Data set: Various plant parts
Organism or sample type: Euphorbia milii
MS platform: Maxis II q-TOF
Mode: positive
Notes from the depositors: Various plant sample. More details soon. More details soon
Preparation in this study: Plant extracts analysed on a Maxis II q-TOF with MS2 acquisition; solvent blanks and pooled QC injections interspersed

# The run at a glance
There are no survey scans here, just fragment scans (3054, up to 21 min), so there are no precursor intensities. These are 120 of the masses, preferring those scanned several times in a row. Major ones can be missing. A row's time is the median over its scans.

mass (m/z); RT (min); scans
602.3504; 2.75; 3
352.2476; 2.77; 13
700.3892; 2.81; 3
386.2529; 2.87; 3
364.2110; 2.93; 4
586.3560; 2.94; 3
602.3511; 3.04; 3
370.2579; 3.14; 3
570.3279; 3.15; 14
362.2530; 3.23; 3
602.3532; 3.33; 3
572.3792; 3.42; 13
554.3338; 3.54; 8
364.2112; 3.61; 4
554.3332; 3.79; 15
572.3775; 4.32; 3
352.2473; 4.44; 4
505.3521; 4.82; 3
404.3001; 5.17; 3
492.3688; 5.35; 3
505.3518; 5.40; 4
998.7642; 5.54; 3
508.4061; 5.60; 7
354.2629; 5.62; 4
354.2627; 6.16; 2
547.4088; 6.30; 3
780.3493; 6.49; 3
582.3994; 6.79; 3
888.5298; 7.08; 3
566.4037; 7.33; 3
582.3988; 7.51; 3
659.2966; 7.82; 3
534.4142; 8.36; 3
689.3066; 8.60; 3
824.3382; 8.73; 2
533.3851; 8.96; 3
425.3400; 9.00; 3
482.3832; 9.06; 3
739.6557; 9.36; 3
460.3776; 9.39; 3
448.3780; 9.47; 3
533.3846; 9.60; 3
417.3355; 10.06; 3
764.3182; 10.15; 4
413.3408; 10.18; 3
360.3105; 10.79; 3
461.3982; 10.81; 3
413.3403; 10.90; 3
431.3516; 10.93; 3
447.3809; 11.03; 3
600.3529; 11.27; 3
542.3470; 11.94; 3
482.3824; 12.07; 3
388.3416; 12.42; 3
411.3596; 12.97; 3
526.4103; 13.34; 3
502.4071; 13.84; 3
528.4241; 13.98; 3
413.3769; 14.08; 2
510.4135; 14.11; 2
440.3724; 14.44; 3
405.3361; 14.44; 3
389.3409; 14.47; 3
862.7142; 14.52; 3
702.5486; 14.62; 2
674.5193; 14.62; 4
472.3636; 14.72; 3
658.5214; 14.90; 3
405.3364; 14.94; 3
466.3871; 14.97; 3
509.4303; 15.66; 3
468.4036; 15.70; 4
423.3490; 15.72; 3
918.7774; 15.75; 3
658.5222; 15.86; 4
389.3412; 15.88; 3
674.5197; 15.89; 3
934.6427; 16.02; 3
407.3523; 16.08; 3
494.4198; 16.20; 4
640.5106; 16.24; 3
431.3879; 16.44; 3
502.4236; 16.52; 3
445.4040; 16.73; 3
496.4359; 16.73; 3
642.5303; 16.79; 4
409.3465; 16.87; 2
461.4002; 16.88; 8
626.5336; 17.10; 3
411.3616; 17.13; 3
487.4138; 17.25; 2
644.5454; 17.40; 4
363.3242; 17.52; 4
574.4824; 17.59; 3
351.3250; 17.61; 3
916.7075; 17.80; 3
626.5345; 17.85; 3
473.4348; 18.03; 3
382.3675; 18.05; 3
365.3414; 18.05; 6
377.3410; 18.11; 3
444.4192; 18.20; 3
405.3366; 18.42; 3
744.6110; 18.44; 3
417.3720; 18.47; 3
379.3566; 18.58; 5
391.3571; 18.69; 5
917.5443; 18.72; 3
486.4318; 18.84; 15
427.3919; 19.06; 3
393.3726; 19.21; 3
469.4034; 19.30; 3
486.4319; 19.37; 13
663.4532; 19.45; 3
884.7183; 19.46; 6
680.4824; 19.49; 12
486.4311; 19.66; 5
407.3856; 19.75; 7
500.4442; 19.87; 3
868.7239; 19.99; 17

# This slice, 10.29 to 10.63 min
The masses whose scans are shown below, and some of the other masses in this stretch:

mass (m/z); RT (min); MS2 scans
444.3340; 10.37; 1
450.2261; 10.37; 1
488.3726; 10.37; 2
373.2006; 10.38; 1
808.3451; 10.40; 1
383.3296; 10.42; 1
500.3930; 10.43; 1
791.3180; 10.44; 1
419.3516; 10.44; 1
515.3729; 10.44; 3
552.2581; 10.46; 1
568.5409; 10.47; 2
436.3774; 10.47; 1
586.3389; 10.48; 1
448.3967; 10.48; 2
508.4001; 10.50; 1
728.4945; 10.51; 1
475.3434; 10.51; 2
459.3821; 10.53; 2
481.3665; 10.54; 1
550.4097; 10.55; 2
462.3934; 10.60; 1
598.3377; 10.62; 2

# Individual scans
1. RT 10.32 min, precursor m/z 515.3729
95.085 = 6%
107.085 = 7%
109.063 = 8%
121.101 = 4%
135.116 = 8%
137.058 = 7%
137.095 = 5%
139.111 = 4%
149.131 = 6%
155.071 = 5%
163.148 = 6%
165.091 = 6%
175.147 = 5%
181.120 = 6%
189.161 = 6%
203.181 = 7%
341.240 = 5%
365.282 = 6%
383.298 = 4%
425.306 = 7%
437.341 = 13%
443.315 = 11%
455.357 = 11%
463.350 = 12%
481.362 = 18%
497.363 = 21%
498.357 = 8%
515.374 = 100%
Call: Tentative composition C32H51O5+. Confidence 0.88.
Annotated peaks:
95.085 = C7H11+
107.085 = C8H11+
109.063 = C7H9O+
135.116 = C10H15+
137.058 = C8H9O2+
137.095 = C9H13O+
139.111 = C9H15O+
155.071 = C8H11O3+
163.148 = C12H19+
165.091 = C10H13O2+
175.147 = C13H19+
189.161 = C14H21+
203.181 = C15H23+
365.282 = C26H37O+ (loss of C6H14O4)
425.306 = C28H41O3+ (loss of C4H10O2)
437.341 = C30H45O2+ (loss of C2H6O3)
443.315 = C28H43O4+ (loss of C4H8O)
497.363 = C32H49O4+ (loss of H2O)
515.374 = C32H51O5+ precursor

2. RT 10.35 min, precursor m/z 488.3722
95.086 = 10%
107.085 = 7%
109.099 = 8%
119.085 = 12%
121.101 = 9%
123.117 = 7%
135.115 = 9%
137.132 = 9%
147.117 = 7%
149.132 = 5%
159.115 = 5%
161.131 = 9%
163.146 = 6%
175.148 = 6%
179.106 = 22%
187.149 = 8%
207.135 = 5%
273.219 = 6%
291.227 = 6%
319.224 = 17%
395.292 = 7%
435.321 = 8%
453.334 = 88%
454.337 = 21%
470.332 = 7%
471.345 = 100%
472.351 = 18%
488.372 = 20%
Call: Ion C30H50NO4+, likely [M+NH4]+ of C30H46O4; structure open. Confidence 0.96.
Annotated peaks:
95.086 = C7H11+
107.085 = C8H11+
119.085 = C9H11+
123.117 = C9H15+
135.115 = C10H15+
137.132 = C10H17+
147.117 = C11H15+
159.115 = C12H15+
163.146 = C12H19+
175.148 = C13H19+
179.106 = C11H15O2+
187.149 = C14H19+
207.135 = C13H19O2+
273.219 = C19H29O+
319.224 = C20H31O3+ (loss of C10H19NO)
395.292 = C27H39O2+
435.321 = C30H43O2+ (loss of 2 H2O + NH3)
453.334 = C30H45O3+ (loss of H2O + NH3)
471.345 = C30H47O4+ (loss of NH3)
488.372 = C30H50NO4+ precursor

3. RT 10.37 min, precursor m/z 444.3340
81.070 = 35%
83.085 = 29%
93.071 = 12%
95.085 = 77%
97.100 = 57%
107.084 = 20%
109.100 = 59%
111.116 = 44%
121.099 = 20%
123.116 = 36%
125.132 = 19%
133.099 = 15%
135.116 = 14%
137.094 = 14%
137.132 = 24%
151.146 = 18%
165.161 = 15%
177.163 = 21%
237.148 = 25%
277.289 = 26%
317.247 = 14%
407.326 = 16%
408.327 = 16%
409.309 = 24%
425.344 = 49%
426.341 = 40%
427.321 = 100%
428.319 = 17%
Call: Tentative composition C24H46NO6+. This spectrum alone may not be enough to confirm it. Confidence 0.58.
Annotated peaks:
81.070 = C6H9+
83.085 = C6H11+
93.071 = C7H9+
95.085 = C7H11+
97.100 = C7H13+
107.084 = C8H11+
109.100 = C8H13+
111.116 = C8H15+
123.116 = C9H15+
125.132 = C9H17+
135.116 = C10H15+
137.132 = C10H17+
151.146 = C11H19+
177.163 = C13H21+
237.148 = C14H21O3+
277.289 = C20H37+ (loss of C4H9NO6)
317.247 = C21H33O2+

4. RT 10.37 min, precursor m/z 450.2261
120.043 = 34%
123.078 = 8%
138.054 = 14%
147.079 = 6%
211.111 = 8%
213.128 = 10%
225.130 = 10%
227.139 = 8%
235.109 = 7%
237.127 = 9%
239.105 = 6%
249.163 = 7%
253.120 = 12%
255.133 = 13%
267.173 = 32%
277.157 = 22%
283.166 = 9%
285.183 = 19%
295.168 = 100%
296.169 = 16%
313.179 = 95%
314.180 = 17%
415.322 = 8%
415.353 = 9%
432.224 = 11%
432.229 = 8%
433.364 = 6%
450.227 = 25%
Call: Composition C27H32NO5+; not identified further. Confidence 0.94. Class: Prenol lipids.
Annotated peaks:
120.043 = C7H6NO+
123.078 = C8H11O+
138.054 = C7H8NO2+
147.079 = C10H11O+
211.111 = C15H15O+
213.128 = C15H17O+
235.109 = C17H15O+
237.127 = C17H17O+
239.105 = C16H15O2+
249.163 = C19H21+
253.120 = C17H17O2+ (loss of C10H15NO3)
267.173 = C19H23O+ (loss of C8H9NO4)
277.157 = C20H21O+ (loss of C7H11NO4)
283.166 = C19H23O2+ (loss of C8H9NO3)
285.183 = C19H25O2+ (loss of C8H7NO3)
295.168 = C20H23O2+ (loss of C7H9NO3)
313.179 = C20H25O3+ (loss of C7H7NO2)
450.227 = C27H32NO5+ precursor

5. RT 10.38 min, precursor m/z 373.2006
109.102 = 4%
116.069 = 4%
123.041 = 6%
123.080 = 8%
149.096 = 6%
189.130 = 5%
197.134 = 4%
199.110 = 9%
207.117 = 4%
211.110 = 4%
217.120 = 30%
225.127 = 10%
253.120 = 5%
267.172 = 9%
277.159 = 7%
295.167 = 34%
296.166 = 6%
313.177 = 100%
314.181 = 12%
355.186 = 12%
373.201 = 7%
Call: Ion C22H29O5+, likely [M+H]+ of C22H28O5; structure open. Confidence 0.82.
Annotated peaks:
109.102 = C8H13+
123.080 = C8H11O+
149.096 = C10H13O+
197.134 = C15H17+ (loss of C7H12O5)
199.110 = C14H15O+ (loss of C8H14O4)
207.117 = C16H15+ (loss of C6H14O5)
211.110 = C15H15O+ (loss of C7H14O4)
217.120 = C14H17O2+ (loss of C8H12O3)
225.127 = C16H17O+ (loss of C6H12O4)
253.120 = C17H17O2+ (loss of C5H12O3)
267.172 = C19H23O+ (loss of C3H6O4)
277.159 = C20H21O+
295.167 = C20H23O2+ (loss of C2H6O3)
313.177 = C20H25O3+ (loss of C2H4O2)
355.186 = C22H27O4+ (loss of H2O)
373.201 = C22H29O5+ precursor

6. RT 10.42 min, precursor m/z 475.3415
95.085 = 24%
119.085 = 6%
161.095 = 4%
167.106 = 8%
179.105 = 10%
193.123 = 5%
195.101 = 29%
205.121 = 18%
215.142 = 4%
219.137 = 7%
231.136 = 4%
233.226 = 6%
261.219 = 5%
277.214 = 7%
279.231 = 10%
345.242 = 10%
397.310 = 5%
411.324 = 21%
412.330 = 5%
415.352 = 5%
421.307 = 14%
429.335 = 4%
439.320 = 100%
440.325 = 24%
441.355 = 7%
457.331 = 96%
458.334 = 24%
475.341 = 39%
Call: Composition C29H47O5+; not identified further. Confidence 0.98.
Annotated peaks:
95.085 = C7H11+
119.085 = C9H11+
161.095 = C11H13O+
167.106 = C10H15O2+
179.105 = C11H15O2+
193.123 = C12H17O2+
195.101 = C11H15O3+
205.121 = C13H17O2+
215.142 = C15H19O+
219.137 = C14H19O2+
231.136 = C15H19O2+
233.226 = C17H29+
261.219 = C18H29O+
277.214 = C18H29O2+ (loss of C11H18O3)
279.231 = C18H31O2+ (loss of C11H16O3)
345.242 = C22H33O3+ (loss of C7H14O2)
397.310 = C27H41O2+ (loss of C2H6O3)
411.324 = C28H43O2+ (loss of CH2O2 + H2O)
421.307 = C29H41O2+ (loss of 3 H2O)
429.335 = C28H45O3+ (loss of CH2O2)
439.320 = C29H43O3+ (loss of 2 H2O)
457.331 = C29H45O4+ (loss of H2O)
475.341 = C29H47O5+ precursor

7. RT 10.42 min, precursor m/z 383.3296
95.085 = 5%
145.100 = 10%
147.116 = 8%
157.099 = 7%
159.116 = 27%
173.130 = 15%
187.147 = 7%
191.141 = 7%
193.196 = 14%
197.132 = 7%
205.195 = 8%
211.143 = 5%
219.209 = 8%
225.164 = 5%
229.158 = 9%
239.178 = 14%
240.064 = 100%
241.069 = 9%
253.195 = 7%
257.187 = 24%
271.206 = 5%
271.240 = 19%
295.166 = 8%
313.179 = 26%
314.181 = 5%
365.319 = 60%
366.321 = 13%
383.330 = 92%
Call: Tentative composition C27H43O+. Confidence 0.85. Class: Steroids and steroid derivatives.
Possible structures (probability):
7-dehydrodesmosterol, CC(C)=CCCC(C)C1CCC2C3=CC=C4CC(O)CCC4(C)C3CCC21C as [M+H]+, p=0.09
alfacalcidol, C=C1C(=CC=C2CCCC3(C)C2CCC3C(C)CCCC(C)C)CC(O)CC1O as [M+H-H2O]+, p=0.03
none of these, p=0.88
Annotated peaks:
95.085 = C7H11+
145.100 = C11H13+
147.116 = C11H15+
157.099 = C12H13+
159.116 = C12H15+
173.130 = C13H17+
187.147 = C14H19+ (loss of C13H24O)
191.141 = C13H19O+ (loss of C14H24)
193.196 = C14H25+ (loss of C13H18O)
197.132 = C15H17+ (loss of C12H26O)
205.195 = C15H25+ (loss of C12H18O)
219.209 = C16H27+ (loss of C11H16O)
225.164 = C17H21+ (loss of C10H22O)
229.158 = C16H21O+ (loss of C11H22)
239.178 = C18H23+ (loss of C9H20O)
253.195 = C19H25+ (loss of C8H18O)
257.187 = C18H25O+ (loss of C9H18)
271.206 = C19H27O+ (loss of C8H16)
271.240 = C20H31+ (loss of C7H12O)
365.319 = C27H41+ (loss of H2O)
383.330 = C27H43O+ precursor

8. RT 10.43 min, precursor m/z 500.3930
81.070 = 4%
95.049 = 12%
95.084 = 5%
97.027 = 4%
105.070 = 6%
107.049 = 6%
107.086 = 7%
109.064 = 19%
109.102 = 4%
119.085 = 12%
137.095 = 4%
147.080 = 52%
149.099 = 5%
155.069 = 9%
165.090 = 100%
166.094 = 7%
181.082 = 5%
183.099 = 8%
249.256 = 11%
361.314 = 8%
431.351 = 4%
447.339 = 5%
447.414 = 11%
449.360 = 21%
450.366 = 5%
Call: Small ions: 107.086 C8H11+. No confident formula. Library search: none.

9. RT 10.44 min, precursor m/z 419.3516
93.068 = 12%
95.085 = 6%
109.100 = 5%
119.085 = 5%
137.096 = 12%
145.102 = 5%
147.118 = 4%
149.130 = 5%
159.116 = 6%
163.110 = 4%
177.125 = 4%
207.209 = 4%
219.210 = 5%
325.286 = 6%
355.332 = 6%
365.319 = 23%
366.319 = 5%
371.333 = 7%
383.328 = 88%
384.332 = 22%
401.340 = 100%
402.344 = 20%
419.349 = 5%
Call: Composition C27H47O3+; not identified further. Confidence 1.00. Class: Steroids and steroid derivatives.
Annotated peaks:
93.068 = C7H9+
95.085 = C7H11+
109.100 = C8H13+
119.085 = C9H11+
137.096 = C9H13O+
145.102 = C11H13+
147.118 = C11H15+
159.116 = C12H15+
163.110 = C11H15O+
207.209 = C15H27+
219.210 = C16H27+
325.286 = C24H37+
355.332 = C26H43+ (loss of CH2O2 + H2O)
365.319 = C27H41+ (loss of 3 H2O)
371.333 = C26H43O+ (loss of CH4O2)
383.328 = C27H43O+ (loss of 2 H2O)
401.340 = C27H45O2+ (loss of H2O)
419.349 = C27H47O3+ precursor

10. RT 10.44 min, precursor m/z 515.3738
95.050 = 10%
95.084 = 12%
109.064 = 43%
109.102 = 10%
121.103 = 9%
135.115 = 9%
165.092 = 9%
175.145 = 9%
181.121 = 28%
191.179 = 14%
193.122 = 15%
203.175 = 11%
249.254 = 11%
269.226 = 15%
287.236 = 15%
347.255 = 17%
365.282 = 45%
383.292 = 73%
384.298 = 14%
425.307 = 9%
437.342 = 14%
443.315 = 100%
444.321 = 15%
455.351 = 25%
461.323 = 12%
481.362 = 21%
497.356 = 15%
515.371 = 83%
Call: Tentative composition C32H51O5+. Confidence 0.84.
Annotated peaks:
95.050 = C6H7O+
95.084 = C7H11+
109.064 = C7H9O+
109.102 = C8H13+
135.115 = C10H15+
165.092 = C10H13O2+
181.121 = C11H17O2+
191.179 = C14H23+
193.122 = C12H17O2+
249.254 = C18H33+
269.226 = C20H29+
287.236 = C20H31O+
347.255 = C22H35O3+ (loss of C10H16O2)
365.282 = C26H37O+ (loss of C6H14O4)
383.292 = C26H39O2+ (loss of C6H12O3)
425.307 = C28H41O3+ (loss of C4H10O2)
437.342 = C30H45O2+ (loss of C2H6O3)
443.315 = C28H43O4+ (loss of C4H8O)
455.351 = C30H47O3+ (loss of C2H4O2)
461.323 = C28H45O5+ (loss of C4H6)
497.356 = C32H49O4+ (loss of H2O)
515.371 = C32H51O5+ precursor

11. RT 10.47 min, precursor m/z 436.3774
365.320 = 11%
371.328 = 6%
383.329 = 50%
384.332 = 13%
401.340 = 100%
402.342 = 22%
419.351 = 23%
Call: Ion C27H50NO3+, likely [M+NH4]+ of C27H46O3; structure open. Confidence 0.96.
Annotated peaks:
365.320 = C27H41+
371.328 = C26H43O+
383.329 = C27H43O+ (loss of 2 H2O + NH3)
401.340 = C27H45O2+ (loss of H2O + NH3)
419.351 = C27H47O3+ (loss of NH3)

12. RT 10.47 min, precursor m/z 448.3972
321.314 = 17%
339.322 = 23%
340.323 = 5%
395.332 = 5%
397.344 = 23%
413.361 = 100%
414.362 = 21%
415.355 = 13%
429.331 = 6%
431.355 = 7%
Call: Probably MG 22:0;O, C25H50O5, as [M+NH4]+. Confidence 0.74.
Annotated peaks:
321.314 = C22H41O+
339.322 = C22H43O2+
413.361 = C25H49O4+ (loss of H2O + NH3)

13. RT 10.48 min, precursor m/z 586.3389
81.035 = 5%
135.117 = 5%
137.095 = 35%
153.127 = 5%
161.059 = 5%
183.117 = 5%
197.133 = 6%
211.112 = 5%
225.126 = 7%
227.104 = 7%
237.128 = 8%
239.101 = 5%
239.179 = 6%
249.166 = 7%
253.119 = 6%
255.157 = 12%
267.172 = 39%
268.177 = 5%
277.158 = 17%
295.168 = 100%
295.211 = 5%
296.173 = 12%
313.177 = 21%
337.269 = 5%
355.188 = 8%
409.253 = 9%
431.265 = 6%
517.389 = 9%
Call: Ranked ion formulas (unconfirmed): C33H48NO8+ 0.12. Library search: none.

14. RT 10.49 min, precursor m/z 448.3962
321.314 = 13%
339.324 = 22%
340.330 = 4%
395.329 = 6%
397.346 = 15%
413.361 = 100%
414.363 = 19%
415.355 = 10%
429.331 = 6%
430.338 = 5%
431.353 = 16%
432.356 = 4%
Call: Probably MG 22:0;O, C25H50O5, as [M+NH4]+. Confidence 0.74.
Annotated peaks:
321.314 = C22H41O+
339.324 = C22H43O2+
413.361 = C25H49O4+ (loss of H2O + NH3)

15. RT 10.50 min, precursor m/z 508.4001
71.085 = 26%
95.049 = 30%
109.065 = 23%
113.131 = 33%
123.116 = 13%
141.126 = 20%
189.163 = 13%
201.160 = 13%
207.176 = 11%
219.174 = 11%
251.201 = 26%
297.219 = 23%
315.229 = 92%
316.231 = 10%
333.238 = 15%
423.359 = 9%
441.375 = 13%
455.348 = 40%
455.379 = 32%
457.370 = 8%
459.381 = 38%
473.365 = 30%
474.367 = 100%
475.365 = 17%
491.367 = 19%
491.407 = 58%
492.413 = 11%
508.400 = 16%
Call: Tentative composition C30H54NO5+. Confidence 0.59.
Annotated peaks:
71.085 = C5H11+
95.049 = C6H7O+
109.065 = C7H9O+
113.131 = C8H17+
123.116 = C9H15+
141.126 = C9H17O+
189.163 = C14H21+
207.176 = C14H23O+
219.174 = C15H23O+
251.201 = C16H27O2+
333.238 = C21H33O3+ (loss of C9H21NO2)
455.348 = C30H47O3+ (loss of 2 H2O + NH3)
473.365 = C30H49O4+ (loss of H2O + NH3)
491.367 = C30H51O5+ (loss of NH3)
508.400 = C30H54NO5+ precursor

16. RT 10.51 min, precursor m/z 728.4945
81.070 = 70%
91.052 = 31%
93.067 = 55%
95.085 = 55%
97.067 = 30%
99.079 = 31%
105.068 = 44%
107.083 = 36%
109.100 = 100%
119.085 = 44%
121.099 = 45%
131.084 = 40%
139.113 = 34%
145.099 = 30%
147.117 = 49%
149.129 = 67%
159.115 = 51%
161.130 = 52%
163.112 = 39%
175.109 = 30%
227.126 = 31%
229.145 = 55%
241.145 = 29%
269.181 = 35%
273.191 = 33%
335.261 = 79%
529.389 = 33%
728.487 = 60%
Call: No confident formula. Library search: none.

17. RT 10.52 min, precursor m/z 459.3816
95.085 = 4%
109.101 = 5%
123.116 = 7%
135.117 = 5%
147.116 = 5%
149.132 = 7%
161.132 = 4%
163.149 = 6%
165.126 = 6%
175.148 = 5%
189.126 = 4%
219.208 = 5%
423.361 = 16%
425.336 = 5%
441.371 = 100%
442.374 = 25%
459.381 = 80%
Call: Composition C30H51O3+; not identified further. Confidence 1.00.
Annotated peaks:
95.085 = C7H11+
109.101 = C8H13+
123.116 = C9H15+
135.117 = C10H15+
147.116 = C11H15+
163.149 = C12H19+
165.126 = C11H17O+
175.148 = C13H19+
189.126 = C13H17O+
219.208 = C16H27+
423.361 = C30H47O+ (loss of 2 H2O)
425.336 = C29H45O2+
441.371 = C30H49O2+ (loss of H2O)
459.381 = C30H51O3+ precursor

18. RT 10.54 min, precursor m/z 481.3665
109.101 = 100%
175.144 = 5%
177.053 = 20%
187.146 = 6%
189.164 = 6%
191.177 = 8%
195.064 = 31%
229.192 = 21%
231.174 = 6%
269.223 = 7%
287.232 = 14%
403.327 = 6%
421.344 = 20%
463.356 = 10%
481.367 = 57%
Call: Composition C32H49O3+; not identified further. May be an in-source fragment. Confidence 0.95.
Annotated peaks:
109.101 = C8H13+
177.053 = C10H9O3+
187.146 = C14H19+
189.164 = C14H21+
191.177 = C14H23+
229.192 = C17H25+
231.174 = C16H23O+
269.223 = C20H29+
421.344 = C30H45O+ (loss of C2H4O2)
463.356 = C32H47O2+ (loss of H2O)
481.367 = C32H49O3+ precursor

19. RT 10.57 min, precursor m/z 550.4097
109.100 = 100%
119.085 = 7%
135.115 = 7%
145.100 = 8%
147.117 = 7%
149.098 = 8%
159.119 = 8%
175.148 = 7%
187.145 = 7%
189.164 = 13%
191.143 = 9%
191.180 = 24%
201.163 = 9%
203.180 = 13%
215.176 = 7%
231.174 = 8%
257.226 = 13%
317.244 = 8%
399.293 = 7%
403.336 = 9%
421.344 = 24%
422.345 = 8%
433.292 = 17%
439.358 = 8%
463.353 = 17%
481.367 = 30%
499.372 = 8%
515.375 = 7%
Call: Ion C32H56NO6+, likely [M+NH4]+ of C32H52O6; structure open. Confidence 0.93.
Annotated peaks:
109.100 = C8H13+
119.085 = C9H11+
145.100 = C11H13+
147.117 = C11H15+
175.148 = C13H19+
189.164 = C14H21+
191.143 = C13H19O+
191.180 = C14H23+
201.163 = C15H21+
203.180 = C15H23+
231.174 = C16H23O+
257.226 = C19H29+
317.244 = C21H33O2+
403.336 = C30H43+
421.344 = C30H45O+
433.292 = C26H41O5+ (loss of C6H15NO)
439.358 = C30H47O2+
515.375 = C32H51O5+ (loss of H2O + NH3)

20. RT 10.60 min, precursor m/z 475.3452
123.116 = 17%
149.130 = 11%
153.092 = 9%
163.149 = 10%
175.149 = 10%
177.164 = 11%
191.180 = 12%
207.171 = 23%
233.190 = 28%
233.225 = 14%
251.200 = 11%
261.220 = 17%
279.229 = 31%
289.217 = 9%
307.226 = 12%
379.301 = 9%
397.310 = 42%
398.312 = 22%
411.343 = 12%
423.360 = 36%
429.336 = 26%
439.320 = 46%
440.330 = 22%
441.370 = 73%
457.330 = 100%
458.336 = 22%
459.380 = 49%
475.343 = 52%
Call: Tentative composition C29H47O5+. Confidence 0.53.
Annotated peaks:
123.116 = C9H15+
153.092 = C9H13O2+
163.149 = C12H19+
175.149 = C13H19+
177.164 = C13H21+
191.180 = C14H23+
233.190 = C16H25O+
233.225 = C17H29+
251.200 = C16H27O2+
261.220 = C18H29O+
279.229 = C18H31O2+ (loss of C11H16O3)
289.217 = C19H29O2+ (loss of C10H18O3)
307.226 = C19H31O3+ (loss of C10H16O2)
379.301 = C27H39O+
397.310 = C27H41O2+ (loss of C2H6O3)
429.336 = C28H45O3+ (loss of CH2O2)
439.320 = C29H43O3+ (loss of 2 H2O)
457.330 = C29H45O4+ (loss of H2O)
475.343 = C29H47O5+ precursor

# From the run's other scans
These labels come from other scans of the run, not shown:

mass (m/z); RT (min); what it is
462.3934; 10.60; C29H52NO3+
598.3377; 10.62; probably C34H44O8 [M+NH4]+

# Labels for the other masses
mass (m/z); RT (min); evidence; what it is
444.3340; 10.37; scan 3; tentatively C24H46NO6+
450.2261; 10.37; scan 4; C27H32NO5+
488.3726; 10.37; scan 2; probably C30H46O4 [M+NH4]+
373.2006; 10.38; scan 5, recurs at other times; probably C22H28O5 [M+H]+ (perhaps background, or a peak's tail)
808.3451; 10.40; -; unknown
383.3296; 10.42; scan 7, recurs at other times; tentatively C27H43O+ (perhaps background, or a peak's tail)
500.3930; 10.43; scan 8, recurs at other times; unknown (perhaps background, or a peak's tail)
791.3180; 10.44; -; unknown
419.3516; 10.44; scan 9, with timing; probably [M+H]+ of the molecule that gives 436.3774 (C27H46O3)
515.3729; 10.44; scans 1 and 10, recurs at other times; tentatively C32H51O5+ (perhaps background, or a peak's tail)
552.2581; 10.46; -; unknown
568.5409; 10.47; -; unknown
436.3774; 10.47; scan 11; probably C27H46O3 [M+NH4]+
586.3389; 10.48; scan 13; unknown
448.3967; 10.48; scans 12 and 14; likely MG 22:0;O, C25H50O5 [M+NH4]+
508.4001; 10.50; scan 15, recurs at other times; tentatively C30H54NO5+ (perhaps background, or a peak's tail)
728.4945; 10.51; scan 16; unknown
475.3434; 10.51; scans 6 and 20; C29H47O5+
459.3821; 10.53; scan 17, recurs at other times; C30H51O3+ (perhaps background, or a peak's tail)
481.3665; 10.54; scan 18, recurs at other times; probably C32H49O3+ (perhaps background, or a peak's tail)
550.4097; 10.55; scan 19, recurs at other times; probably C32H52O6 [M+NH4]+ (perhaps background, or a peak's tail)

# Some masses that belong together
- At 10.47 min, 2 masses probably come from one molecule, C27H46O3: 436.3774 [M+NH4]+ and 419.3516 [M+H]+.